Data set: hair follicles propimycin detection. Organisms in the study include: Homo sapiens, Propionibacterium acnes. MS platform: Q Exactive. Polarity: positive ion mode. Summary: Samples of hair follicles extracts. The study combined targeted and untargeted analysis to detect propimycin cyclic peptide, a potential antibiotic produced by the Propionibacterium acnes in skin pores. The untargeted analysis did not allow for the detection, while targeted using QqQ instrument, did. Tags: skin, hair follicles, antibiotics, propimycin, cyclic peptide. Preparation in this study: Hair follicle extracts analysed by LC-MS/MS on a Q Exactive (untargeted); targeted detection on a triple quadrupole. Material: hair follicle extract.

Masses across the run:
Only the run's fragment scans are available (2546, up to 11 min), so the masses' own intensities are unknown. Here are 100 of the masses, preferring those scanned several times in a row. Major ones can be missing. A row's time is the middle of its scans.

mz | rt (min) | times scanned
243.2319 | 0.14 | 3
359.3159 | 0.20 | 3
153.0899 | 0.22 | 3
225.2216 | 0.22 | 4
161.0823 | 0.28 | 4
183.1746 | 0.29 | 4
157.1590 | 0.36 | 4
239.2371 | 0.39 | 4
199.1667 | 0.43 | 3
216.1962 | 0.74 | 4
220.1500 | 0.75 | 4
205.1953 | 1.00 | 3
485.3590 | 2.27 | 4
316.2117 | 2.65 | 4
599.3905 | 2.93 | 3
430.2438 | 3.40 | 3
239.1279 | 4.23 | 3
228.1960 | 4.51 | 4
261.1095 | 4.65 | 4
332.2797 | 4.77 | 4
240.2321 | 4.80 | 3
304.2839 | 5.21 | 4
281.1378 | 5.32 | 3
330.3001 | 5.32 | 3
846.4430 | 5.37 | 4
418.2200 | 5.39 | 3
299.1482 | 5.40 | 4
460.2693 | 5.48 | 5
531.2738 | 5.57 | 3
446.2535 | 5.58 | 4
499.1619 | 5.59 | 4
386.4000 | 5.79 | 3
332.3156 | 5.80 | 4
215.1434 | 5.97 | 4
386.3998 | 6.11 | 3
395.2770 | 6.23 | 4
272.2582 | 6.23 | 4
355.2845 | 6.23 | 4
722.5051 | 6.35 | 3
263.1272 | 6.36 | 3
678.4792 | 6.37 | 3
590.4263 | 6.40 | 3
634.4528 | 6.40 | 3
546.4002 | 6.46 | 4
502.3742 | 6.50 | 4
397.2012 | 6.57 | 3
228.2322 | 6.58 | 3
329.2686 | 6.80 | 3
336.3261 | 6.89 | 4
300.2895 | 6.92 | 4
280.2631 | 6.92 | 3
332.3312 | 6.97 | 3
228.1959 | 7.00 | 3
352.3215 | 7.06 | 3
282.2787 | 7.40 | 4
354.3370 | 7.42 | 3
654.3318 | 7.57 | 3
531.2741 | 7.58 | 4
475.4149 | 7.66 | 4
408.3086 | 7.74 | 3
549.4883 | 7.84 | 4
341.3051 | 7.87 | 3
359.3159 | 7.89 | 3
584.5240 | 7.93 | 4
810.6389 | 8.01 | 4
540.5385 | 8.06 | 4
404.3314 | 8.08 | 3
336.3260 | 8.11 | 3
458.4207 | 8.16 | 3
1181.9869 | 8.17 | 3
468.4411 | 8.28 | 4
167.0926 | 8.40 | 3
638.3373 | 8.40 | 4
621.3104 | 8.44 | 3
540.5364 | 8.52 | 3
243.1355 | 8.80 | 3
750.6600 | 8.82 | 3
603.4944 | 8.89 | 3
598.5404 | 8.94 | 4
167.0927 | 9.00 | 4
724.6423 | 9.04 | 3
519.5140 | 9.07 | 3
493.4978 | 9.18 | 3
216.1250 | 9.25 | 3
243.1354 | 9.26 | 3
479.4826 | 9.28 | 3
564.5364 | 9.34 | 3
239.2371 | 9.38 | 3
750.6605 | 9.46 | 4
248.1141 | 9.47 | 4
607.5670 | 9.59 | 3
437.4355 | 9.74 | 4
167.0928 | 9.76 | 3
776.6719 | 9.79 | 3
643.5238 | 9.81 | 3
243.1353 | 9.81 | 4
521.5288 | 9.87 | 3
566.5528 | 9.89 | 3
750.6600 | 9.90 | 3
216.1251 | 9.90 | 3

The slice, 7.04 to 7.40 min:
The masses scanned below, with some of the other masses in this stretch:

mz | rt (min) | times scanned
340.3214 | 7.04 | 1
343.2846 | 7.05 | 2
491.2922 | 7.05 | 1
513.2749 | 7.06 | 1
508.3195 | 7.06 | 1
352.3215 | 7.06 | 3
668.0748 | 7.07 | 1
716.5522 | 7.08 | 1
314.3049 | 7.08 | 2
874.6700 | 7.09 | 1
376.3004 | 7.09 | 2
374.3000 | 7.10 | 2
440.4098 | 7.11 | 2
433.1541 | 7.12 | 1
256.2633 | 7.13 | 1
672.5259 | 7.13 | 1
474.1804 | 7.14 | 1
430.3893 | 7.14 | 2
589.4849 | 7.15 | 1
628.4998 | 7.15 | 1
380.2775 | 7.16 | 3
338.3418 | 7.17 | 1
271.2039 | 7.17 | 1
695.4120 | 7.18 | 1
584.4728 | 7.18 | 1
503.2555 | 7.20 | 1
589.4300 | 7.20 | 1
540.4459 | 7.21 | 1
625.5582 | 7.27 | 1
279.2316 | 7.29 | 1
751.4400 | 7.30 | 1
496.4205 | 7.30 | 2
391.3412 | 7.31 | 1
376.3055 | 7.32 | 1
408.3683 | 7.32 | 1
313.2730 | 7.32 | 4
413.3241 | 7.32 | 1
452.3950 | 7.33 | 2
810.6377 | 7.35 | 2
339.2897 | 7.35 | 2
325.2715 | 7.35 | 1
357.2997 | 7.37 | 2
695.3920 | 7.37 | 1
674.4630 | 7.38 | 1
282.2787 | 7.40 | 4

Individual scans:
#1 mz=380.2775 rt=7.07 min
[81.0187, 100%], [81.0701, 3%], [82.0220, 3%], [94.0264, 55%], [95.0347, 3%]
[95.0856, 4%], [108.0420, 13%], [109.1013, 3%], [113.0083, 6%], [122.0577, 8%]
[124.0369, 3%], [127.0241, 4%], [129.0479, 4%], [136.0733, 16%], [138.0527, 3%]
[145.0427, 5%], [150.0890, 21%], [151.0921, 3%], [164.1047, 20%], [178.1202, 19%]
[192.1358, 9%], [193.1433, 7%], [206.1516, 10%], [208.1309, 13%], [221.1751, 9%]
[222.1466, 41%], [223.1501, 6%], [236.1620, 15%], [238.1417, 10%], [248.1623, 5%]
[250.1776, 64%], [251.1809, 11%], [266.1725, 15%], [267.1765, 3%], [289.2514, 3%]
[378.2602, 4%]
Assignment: Ion formula probably C20H39NNaO4+. A better scan would help confirm this.
Assigned peaks:
m/z 94.0264 C3H5NNaO+
m/z 108.0420 C4H7NNaO+
m/z 122.0577 C5H9NNaO+
m/z 136.0733 C6H11NNaO+
m/z 150.0890 C7H13NNaO+
m/z 164.1047 C8H15NNaO+
m/z 178.1202 C9H17NNaO+
m/z 192.1358 C10H19NNaO+
m/z 193.1433 C9H21O4+
m/z 206.1516 C11H21NNaO+
m/z 208.1309 C10H19NNaO2+
m/z 221.1751 C11H25O4+
m/z 222.1466 C11H21NNaO2+
m/z 236.1620 C12H23NNaO2+
m/z 238.1417 C11H21NNaO3+
m/z 248.1623 C13H23NNaO2+
m/z 250.1776 C13H25NNaO2+
m/z 266.1725 C13H25NNaO3+

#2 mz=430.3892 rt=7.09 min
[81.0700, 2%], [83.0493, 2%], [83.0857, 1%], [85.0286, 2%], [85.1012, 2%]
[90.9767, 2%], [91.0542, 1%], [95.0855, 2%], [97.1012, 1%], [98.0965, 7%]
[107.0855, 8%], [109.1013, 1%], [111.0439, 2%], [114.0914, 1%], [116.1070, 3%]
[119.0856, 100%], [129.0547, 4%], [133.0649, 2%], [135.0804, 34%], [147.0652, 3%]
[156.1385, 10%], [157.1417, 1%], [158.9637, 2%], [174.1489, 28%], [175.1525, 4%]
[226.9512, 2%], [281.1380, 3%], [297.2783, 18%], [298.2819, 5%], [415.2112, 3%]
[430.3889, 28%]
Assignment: Likely formula C25H51NO4 ([M+H]+, ion C25H52NO4+).
Chance of each structure for C25H51NO4 [M+H]+:
CCCCCCCCCCCCCCCC(=O)OC(C)CN(CC(C)O)CC(C)O (in silico) 17%
none of these 83%
Assigned peaks:
m/z 98.0965 C6H12N+
m/z 107.0855 C8H11+
m/z 119.0856 C9H11+
m/z 129.0547 C6H9O3+
m/z 135.0804 C9H11O+
m/z 156.1385 C9H18NO+
m/z 174.1489 C9H20NO2+
m/z 297.2783 C19H37O2+
m/z 430.3889 precursor

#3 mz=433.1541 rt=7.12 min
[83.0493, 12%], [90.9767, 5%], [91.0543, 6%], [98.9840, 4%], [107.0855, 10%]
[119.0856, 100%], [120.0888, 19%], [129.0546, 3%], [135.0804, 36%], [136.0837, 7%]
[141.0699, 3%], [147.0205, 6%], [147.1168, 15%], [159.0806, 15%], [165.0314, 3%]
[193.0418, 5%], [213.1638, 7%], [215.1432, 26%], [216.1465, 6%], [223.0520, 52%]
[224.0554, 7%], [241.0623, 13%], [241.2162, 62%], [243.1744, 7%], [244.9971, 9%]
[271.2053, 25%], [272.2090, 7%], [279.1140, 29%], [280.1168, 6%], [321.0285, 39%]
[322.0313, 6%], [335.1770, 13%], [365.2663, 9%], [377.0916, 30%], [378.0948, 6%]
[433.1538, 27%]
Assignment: Precursor loses C4H8 to 377.0916, H3PO4 to 335.1770. Fragments with one fitting formula: 147.1168 C11H15+, 119.0856 C9H11+, 107.0855 C8H11+, 91.0543 C7H7+, 83.0493 C5H7O+.

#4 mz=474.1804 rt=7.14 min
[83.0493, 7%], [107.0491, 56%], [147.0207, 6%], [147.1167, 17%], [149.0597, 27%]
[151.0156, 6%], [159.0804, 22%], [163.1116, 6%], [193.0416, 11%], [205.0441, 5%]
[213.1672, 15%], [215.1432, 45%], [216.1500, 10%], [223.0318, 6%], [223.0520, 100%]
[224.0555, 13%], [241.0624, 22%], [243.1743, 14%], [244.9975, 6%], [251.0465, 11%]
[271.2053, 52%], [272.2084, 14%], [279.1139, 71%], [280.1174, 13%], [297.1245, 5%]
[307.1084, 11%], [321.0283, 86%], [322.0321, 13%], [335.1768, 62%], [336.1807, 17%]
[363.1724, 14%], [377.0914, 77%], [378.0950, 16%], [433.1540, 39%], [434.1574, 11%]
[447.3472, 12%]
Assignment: Fragments with one fitting formula: 147.1167 C11H15+, 83.0493 C5H7O+.

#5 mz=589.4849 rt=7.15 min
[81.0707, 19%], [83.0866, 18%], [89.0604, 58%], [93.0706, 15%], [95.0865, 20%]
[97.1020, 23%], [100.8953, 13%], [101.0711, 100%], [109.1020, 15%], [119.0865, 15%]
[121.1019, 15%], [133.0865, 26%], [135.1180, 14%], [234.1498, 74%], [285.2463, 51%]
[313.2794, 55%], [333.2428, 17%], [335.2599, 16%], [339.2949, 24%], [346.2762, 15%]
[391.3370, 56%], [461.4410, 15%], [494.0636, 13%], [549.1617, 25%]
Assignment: Fragments with one fitting formula: 133.0865 C6H13O3+, 119.0865 C9H11+, 109.1020 C8H13+, 101.0711 C4H9N2O+, 97.1020 C7H13+, 95.0865 C7H11+, 93.0706 C7H9+, 89.0604 C4H9O2+, 81.0707 C6H9+. Often a marker: 133.0865 (polyethylene glycol unit), 89.0604 (polyethylene glycol unit); isomers are possible.

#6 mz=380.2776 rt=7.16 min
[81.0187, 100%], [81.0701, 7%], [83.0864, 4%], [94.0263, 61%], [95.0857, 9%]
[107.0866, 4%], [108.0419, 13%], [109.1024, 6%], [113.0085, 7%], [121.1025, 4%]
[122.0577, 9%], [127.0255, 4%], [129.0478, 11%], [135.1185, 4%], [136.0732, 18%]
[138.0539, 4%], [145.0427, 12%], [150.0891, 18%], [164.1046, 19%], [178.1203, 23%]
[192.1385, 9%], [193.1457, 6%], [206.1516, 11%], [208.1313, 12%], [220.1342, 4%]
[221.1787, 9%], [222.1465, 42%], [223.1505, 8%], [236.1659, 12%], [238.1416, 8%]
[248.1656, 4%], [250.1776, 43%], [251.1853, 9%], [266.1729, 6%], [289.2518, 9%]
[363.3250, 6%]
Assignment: Likely formula C20H39NO4 ([M+Na]+, ion C20H39NNaO4+).
Assigned peaks:
m/z 81.0701 C6H9+
m/z 83.0864 C6H11+
m/z 94.0263 C3H5NNaO+
m/z 95.0857 C7H11+
m/z 108.0419 C4H7NNaO+
m/z 122.0577 C5H9NNaO+
m/z 136.0732 C6H11NNaO+
m/z 150.0891 C7H13NNaO+
m/z 164.1046 C8H15NNaO+
m/z 178.1203 C9H17NNaO+
m/z 192.1385 C12H18NO+
m/z 206.1516 C11H21NNaO+
m/z 208.1313 C10H19NNaO2+
m/z 222.1465 C11H21NNaO2+
m/z 238.1416 C11H21NNaO3+
m/z 250.1776 C13H25NNaO2+
m/z 266.1729 C13H25NNaO3+

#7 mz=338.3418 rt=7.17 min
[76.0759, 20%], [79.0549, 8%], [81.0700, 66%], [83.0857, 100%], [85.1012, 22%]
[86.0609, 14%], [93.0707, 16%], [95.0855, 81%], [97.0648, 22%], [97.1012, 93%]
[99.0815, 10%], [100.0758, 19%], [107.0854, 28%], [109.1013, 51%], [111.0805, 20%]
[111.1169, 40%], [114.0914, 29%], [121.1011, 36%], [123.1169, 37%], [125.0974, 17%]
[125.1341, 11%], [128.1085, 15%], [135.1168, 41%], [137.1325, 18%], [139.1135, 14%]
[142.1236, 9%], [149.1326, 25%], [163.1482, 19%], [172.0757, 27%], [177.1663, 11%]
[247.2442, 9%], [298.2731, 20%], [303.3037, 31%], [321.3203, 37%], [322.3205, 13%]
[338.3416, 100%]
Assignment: Likely formula C22H43NO ([M+H]+, ion C22H44NO+). Class: Fatty Acyls.
Assigned peaks:
m/z 76.0759 C3H10NO+
m/z 79.0549 C6H7+
m/z 81.0700 C6H9+
m/z 83.0857 C6H11+
m/z 85.1012 C6H13+
m/z 86.0609 C4H8NO+
m/z 93.0707 C7H9+
m/z 95.0855 C7H11+
m/z 97.0648 C6H9O+
m/z 97.1012 C7H13+
m/z 100.0758 C5H10NO+
m/z 107.0854 C8H11+
m/z 109.1013 C8H13+
m/z 111.0805 C7H11O+
m/z 111.1169 C8H15+
m/z 114.0914 C6H12NO+
m/z 137.1325 C10H17+
m/z 142.1236 C8H16NO+
m/z 149.1326 C11H17+
m/z 163.1482 C12H19+
m/z 303.3037 C22H39+ (H2O + NH3 lost)
m/z 338.3416 precursor

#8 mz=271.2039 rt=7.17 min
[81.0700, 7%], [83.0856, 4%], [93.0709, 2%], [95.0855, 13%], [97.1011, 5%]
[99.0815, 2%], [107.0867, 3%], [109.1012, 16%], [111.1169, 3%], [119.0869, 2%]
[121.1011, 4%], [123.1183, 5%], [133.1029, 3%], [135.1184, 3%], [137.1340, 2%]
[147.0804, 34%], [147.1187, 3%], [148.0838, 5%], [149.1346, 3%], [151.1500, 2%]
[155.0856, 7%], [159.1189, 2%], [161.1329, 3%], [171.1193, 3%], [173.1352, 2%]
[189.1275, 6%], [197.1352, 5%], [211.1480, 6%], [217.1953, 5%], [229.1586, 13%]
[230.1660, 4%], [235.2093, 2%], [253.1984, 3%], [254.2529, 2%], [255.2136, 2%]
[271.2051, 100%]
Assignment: Ion formula probably C19H27O+. A better scan would help confirm this.
Assigned peaks:
m/z 81.0700 C6H9+
m/z 83.0856 C6H11+
m/z 95.0855 C7H11+
m/z 97.1011 C7H13+
m/z 109.1012 C8H13+
m/z 111.1169 C8H15+
m/z 147.0804 C10H11O+
m/z 155.0856 C12H11+
m/z 161.1329 C12H17+
m/z 189.1275 C13H17O+ (C6H10 lost)
m/z 211.1480 C16H19+ (C3H8O lost)
m/z 217.1953 C16H25+ (C3H2O lost)
m/z 229.1586 C16H21O+ (C3H6 lost)
m/z 230.1660 C16H22O+•
m/z 271.2051 precursor

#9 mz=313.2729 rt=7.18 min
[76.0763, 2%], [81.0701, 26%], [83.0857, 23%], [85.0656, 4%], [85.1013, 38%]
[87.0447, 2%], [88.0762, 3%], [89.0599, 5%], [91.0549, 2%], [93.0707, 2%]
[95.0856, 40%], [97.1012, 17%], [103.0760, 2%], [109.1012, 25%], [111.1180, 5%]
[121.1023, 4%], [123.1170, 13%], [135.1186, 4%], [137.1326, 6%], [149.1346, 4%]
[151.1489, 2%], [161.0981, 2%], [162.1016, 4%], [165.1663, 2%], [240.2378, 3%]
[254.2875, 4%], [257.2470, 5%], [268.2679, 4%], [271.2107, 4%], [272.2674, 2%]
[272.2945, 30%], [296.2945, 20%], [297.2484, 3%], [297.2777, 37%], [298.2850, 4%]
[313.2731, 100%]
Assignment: Likely formula C19H36O3 ([M+H]+, ion C19H37O3+).
Assigned peaks:
m/z 81.0701 C6H9+
m/z 83.0857 C6H11+
m/z 85.0656 C5H9O+
m/z 85.1013 C6H13+
m/z 91.0549 C7H7+
m/z 93.0707 C7H9+
m/z 95.0856 C7H11+
m/z 97.1012 C7H13+
m/z 103.0760 C5H11O2+
m/z 109.1012 C8H13+
m/z 137.1326 C10H17+
m/z 151.1489 C11H19+
m/z 257.2470 C16H33O2+ (C3H4O lost)
m/z 313.2731 precursor

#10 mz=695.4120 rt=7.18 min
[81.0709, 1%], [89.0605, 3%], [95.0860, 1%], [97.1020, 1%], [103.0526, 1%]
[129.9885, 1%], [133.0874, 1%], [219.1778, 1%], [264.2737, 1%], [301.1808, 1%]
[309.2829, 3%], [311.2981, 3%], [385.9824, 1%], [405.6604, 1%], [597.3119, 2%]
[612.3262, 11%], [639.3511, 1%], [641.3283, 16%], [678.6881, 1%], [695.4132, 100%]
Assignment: Ion formula probably C39H60NaO9+. A better scan would help confirm this.

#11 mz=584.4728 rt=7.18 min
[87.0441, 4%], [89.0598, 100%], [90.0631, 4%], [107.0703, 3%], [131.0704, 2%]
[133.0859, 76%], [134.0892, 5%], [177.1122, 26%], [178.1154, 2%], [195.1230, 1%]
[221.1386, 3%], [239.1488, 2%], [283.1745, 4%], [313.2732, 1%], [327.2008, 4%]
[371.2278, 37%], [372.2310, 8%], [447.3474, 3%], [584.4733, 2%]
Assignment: Tentatively CCCCCCCCCCCCCCOCCOCCOCCOCCOCCOCCOCCOCCO or a related isomer (C30H62O9, [M+NH4]+). Class: Organooxygen compounds.
Assigned peaks:
m/z 87.0441 C4H7O2+
m/z 89.0598 C4H9O2+
m/z 133.0859 C6H13O3+
m/z 177.1122 C8H17O4+
m/z 283.1745 C12H27O7+
m/z 371.2278 C16H35O9+
m/z 584.4733 precursor

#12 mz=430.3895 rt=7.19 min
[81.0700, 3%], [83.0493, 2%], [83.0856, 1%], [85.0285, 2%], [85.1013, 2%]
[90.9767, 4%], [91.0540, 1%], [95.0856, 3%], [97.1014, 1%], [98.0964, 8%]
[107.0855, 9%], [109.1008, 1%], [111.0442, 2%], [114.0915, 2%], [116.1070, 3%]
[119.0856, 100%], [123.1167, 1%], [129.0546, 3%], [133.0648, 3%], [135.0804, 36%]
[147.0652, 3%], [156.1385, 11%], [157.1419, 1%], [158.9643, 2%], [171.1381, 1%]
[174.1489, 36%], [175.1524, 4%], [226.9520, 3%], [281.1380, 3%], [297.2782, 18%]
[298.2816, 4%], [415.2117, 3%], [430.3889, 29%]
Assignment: Likely formula C25H51NO4 ([M+H]+, ion C25H52NO4+).
Chance of each structure for C25H51NO4 [M+H]+:
CCCCCCCCCCCCCCCC(=O)OC(C)CN(CC(C)O)CC(C)O (in silico) 17%
none of these 83%
Assigned peaks:
m/z 98.0964 C6H12N+
m/z 107.0855 C8H11+
m/z 119.0856 C9H11+
m/z 135.0804 C9H11O+
m/z 156.1385 C9H18NO+
m/z 174.1489 C9H20NO2+
m/z 297.2782 C19H37O2+
m/z 430.3889 precursor

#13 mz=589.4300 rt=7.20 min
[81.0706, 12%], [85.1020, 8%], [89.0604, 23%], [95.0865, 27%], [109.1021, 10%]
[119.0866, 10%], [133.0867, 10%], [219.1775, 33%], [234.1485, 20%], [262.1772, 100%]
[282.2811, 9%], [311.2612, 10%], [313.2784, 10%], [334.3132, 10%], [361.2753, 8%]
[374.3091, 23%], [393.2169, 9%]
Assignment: Elutes with scan 11, and together they fit one molecule, C30H62O9, as [M+NH4]+ there and [M+Na]+ here. From this scan alone: Fragments with one fitting formula: 133.0867 C6H13O3+, 109.1021 C8H13+, 89.0604 C4H9O2+, 85.1020 C6H13+, 81.0706 C6H9+. Often a marker: 89.0604 (polyethylene glycol unit); isomers are possible.

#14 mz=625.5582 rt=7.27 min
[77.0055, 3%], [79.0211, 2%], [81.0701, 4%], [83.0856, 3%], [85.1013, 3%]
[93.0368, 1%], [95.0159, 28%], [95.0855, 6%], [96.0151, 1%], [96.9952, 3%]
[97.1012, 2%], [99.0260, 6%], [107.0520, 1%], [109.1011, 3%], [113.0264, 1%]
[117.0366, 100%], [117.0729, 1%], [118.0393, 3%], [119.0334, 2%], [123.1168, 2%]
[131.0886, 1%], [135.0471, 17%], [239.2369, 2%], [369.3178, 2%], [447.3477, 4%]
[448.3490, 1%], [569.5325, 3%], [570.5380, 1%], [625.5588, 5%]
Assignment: Tentative formulas, best first: C39H77O3S+ 0.24. Fragments with one fitting formula: 95.0855 C7H11+.

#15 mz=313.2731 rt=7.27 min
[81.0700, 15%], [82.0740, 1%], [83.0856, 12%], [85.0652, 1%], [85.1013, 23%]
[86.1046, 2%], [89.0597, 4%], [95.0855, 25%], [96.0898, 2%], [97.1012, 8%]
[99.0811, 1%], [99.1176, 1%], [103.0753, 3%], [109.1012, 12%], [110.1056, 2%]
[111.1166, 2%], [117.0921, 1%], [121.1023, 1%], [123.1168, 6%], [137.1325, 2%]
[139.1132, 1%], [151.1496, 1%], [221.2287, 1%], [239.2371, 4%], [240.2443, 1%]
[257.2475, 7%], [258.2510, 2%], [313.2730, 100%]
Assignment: Probably MG 16:0, C19H38O4, as [M+H-H2O]+.
Assigned peaks:
m/z 81.0700 C6H9+
m/z 83.0856 C6H11+
m/z 85.1013 C6H13+
m/z 95.0855 C7H11+
m/z 97.1012 C7H13+
m/z 103.0753 C5H11O2+
m/z 109.1012 C8H13+
m/z 111.1166 C8H15+
m/z 137.1325 C10H17+
m/z 239.2371 C16H31O+ (C3H6O2 lost)
m/z 257.2475 C16H33O2+ (C3H4O lost)
m/z 313.2730 precursor

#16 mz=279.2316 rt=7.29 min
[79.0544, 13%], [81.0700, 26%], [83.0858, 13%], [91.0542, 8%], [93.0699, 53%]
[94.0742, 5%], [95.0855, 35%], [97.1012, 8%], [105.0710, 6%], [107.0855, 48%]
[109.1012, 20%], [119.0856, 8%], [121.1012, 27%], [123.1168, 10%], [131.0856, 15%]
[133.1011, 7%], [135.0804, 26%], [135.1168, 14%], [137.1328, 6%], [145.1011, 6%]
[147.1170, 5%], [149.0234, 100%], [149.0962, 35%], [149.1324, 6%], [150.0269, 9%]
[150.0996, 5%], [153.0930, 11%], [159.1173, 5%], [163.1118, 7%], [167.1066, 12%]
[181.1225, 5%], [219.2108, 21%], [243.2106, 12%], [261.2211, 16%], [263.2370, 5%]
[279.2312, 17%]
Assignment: Ion formula probably C18H31O2+.
Assigned peaks:
m/z 79.0544 C6H7+
m/z 81.0700 C6H9+
m/z 83.0858 C6H11+
m/z 91.0542 C7H7+
m/z 93.0699 C7H9+
m/z 95.0855 C7H11+
m/z 97.1012 C7H13+
m/z 107.0855 C8H11+
m/z 109.1012 C8H13+
m/z 119.0856 C9H11+
m/z 131.0856 C10H11+
m/z 133.1011 C10H13+
m/z 135.0804 C9H11O+
m/z 137.1328 C10H17+
m/z 145.1011 C11H13+
m/z 147.1170 C11H15+
m/z 149.0962 C10H13O+
m/z 149.1324 C11H17+
m/z 163.1118 C11H15O+
m/z 167.1066 C10H15O2+
m/z 181.1225 C11H17O2+ (C7H14 lost)
m/z 219.2108 C16H27+ (C2H4O2 lost)
m/z 243.2106 C18H27+ (2 H2O lost)
m/z 261.2211 C18H29O+ (H2O lost)
m/z 279.2312 precursor

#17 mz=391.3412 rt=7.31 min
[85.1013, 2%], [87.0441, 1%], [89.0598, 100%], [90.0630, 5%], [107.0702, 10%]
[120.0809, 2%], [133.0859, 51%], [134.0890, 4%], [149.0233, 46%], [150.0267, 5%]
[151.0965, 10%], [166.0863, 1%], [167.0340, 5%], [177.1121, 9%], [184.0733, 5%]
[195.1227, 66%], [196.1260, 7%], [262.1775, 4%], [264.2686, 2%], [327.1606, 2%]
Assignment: Likely 2-[2-[2-(2-tetradecoxyethoxy)ethoxy]ethoxy]ethanol, CCCCCCCCCCCCCCOCCOCCOCCOCCO or a close isomer (C22H46O5, [M+H]+). Class: Organooxygen compounds.
Assigned peaks:
m/z 107.0702 C4H11O3+
m/z 151.0965 C6H15O4+
m/z 195.1227 C8H19O5+

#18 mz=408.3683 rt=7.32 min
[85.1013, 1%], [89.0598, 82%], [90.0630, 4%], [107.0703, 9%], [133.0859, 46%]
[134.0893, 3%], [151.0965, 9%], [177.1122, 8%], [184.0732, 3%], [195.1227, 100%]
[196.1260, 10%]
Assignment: Appears at about the same time as scan 17, and the two masses fit one molecule, C22H46O5, as [M+H]+ there and [M+NH4]+ here. Tentatively 2-[2-[2-(2-tetradecoxyethoxy)ethoxy]ethoxy]ethanol, CCCCCCCCCCCCCCOCCOCCOCCOCCO or a related isomer (C22H46O5, [M+NH4]+). Class: Organooxygen compounds.
Assigned peaks:
m/z 107.0703 C4H11O3+
m/z 151.0965 C6H15O4+
m/z 195.1227 C8H19O5+

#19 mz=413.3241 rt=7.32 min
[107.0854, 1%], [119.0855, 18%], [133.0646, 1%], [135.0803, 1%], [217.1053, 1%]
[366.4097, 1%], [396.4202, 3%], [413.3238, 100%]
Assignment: Elutes with scan 17, and the two masses fit one molecule, C22H46O5, as [M+H]+ there and [M+Na]+ here. Tentatively 2-[2-[2-(2-tetradecoxyethoxy)ethoxy]ethoxy]ethanol, CCCCCCCCCCCCCCOCCOCCOCCOCCO or a related isomer (C22H46O5, [M+Na]+). Class: Organooxygen compounds. This ion alone may not settle the call.
Assigned peaks:
m/z 119.0855 C9H11+
m/z 135.0803 C9H11O+
m/z 413.3238 precursor

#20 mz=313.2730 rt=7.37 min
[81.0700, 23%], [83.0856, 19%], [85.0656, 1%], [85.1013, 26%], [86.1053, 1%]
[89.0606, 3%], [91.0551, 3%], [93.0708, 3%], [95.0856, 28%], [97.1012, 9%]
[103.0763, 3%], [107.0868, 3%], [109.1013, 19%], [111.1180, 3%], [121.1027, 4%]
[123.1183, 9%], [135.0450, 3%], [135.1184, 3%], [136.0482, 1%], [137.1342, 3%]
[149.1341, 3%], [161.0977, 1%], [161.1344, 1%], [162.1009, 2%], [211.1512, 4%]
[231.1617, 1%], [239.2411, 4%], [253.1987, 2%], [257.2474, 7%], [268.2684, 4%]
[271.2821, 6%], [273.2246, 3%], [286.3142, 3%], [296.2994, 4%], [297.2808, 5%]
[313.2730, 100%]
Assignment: Tentatively the lipid MG 16:0 (C19H38O4, [M+H-H2O]+).
Assigned peaks:
m/z 81.0700 C6H9+
m/z 83.0856 C6H11+
m/z 85.0656 C5H9O+
m/z 85.1013 C6H13+
m/z 91.0551 C7H7+
m/z 93.0708 C7H9+
m/z 95.0856 C7H11+
m/z 97.1012 C7H13+
m/z 103.0763 C5H11O2+
m/z 109.1013 C8H13+
m/z 257.2474 C16H33O2+ (C3H4O lost)
m/z 313.2730 precursor

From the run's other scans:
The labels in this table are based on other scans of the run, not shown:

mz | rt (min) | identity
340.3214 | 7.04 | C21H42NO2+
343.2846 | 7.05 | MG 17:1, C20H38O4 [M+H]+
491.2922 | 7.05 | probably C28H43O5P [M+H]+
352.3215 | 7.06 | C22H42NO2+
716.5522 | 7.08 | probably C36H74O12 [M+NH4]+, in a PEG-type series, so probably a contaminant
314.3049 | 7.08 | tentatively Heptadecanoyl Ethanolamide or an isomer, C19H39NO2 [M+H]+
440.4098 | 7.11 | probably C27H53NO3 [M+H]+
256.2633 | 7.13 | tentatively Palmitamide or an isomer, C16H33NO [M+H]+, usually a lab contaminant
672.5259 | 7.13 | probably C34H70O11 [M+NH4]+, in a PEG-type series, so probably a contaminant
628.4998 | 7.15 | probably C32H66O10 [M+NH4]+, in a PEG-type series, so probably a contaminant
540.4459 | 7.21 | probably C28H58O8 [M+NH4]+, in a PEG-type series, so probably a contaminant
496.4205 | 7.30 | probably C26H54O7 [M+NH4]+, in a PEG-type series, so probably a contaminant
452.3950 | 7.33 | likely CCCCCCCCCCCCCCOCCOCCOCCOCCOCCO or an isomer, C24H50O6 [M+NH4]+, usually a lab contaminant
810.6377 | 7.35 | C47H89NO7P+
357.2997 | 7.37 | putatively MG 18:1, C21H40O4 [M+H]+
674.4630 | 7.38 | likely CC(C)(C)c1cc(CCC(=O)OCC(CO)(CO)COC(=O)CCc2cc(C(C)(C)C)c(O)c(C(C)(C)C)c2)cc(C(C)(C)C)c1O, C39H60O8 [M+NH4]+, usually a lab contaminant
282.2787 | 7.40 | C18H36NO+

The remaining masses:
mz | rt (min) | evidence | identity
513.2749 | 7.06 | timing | probably [M+Na]+ of the molecule that gives 491.2922 (C28H43O5P)
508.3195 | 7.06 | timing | probably [M+NH4]+ of the molecule that gives 491.2922 (C28H43O5P)
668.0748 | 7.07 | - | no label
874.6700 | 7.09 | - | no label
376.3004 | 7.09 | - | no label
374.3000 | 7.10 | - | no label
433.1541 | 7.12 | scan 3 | no label
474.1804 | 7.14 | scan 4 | no label
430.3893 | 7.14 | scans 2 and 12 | probably C25H51NO4 [M+H]+
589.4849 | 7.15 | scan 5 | no label
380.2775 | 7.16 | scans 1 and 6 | probably C20H39NO4 [M+Na]+
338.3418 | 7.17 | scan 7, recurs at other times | probably C22H43NO [M+H]+ (perhaps background, or a peak's tail)
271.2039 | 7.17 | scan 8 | tentatively C19H27O+
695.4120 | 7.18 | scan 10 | tentatively C39H60NaO9+
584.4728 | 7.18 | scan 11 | tentatively CCCCCCCCCCCCCCOCCOCCOCCOCCOCCOCCOCCOCCO or an isomer, C30H62O9 [M+NH4]+, usually a lab contaminant
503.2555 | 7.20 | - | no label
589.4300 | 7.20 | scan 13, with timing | probably [M+Na]+ of the molecule that gives 584.4728 (tentatively CCCCCCCCCCCCCCOCCOCCOCCOCCOCCOCCOCCOCCO or an isomer), usually a lab contaminant
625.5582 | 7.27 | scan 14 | no label
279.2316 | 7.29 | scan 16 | tentatively C18H31O2+
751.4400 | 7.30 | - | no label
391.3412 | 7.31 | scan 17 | likely 2-[2-[2-(2-tetradecoxyethoxy)ethoxy]ethoxy]ethanol or an isomer, C22H46O5 [M+H]+, usually a lab contaminant
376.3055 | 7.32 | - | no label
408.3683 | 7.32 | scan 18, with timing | probably [M+NH4]+ of the molecule that gives 391.3412 (C22H46O5), usually a lab contaminant
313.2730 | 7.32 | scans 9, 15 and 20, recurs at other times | likely MG 16:0, C19H38O4 [M+H-H2O]+ (perhaps background, or a peak's tail)
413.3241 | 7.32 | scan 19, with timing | probably [M+Na]+ of the molecule that gives 391.3412 (C22H46O5), usually a lab contaminant
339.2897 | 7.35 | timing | probably [M+H-H2O]+ of the molecule that gives 357.2997 (putatively MG 18:1)
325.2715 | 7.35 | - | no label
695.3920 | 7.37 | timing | probably [M+K]+ of the molecule that gives 674.4630 (C39H60O8), usually a lab contaminant

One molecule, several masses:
- At 7.05 min, 3 masses probably come from one molecule, C28H43O5P: 491.2922 [M+H]+, 513.2749 [M+Na]+ and 508.3195 [M+NH4]+.
- At 7.18 min, 2 masses probably come from one molecule, tentatively CCCCCCCCCCCCCCOCCOCCOCCOCCOCCOCCOCCOCCO or an isomer (C30H62O9), usually a lab contaminant: 584.4728 [M+NH4]+ and 589.4300 [M+Na]+.
- At 7.31 min, 3 masses probably come from one molecule, likely 2-[2-[2-(2-tetradecoxyethoxy)ethoxy]ethoxy]ethanol or an isomer (C22H46O5), usually a lab contaminant: 391.3412 [M+H]+, 413.3241 [M+Na]+ and 408.3683 [M+NH4]+.
- At 7.37 min, 2 masses probably come from one molecule, putatively MG 18:1 (C21H40O4): 357.2997 [M+H]+ and 339.2897 [M+H-H2O]+.
- At 7.38 min, 2 masses probably come from one molecule, likely CC(C)(C)c1cc(CCC(=O)OCC(CO)(CO)COC(=O)CCc2cc(C(C)(C)C)c(O)c(C(C)(C)C)c2)cc(C(C)(C)C)c1O (C39H60O8), usually a lab contaminant: 674.4630 [M+NH4]+ and 695.3920 [M+K]+.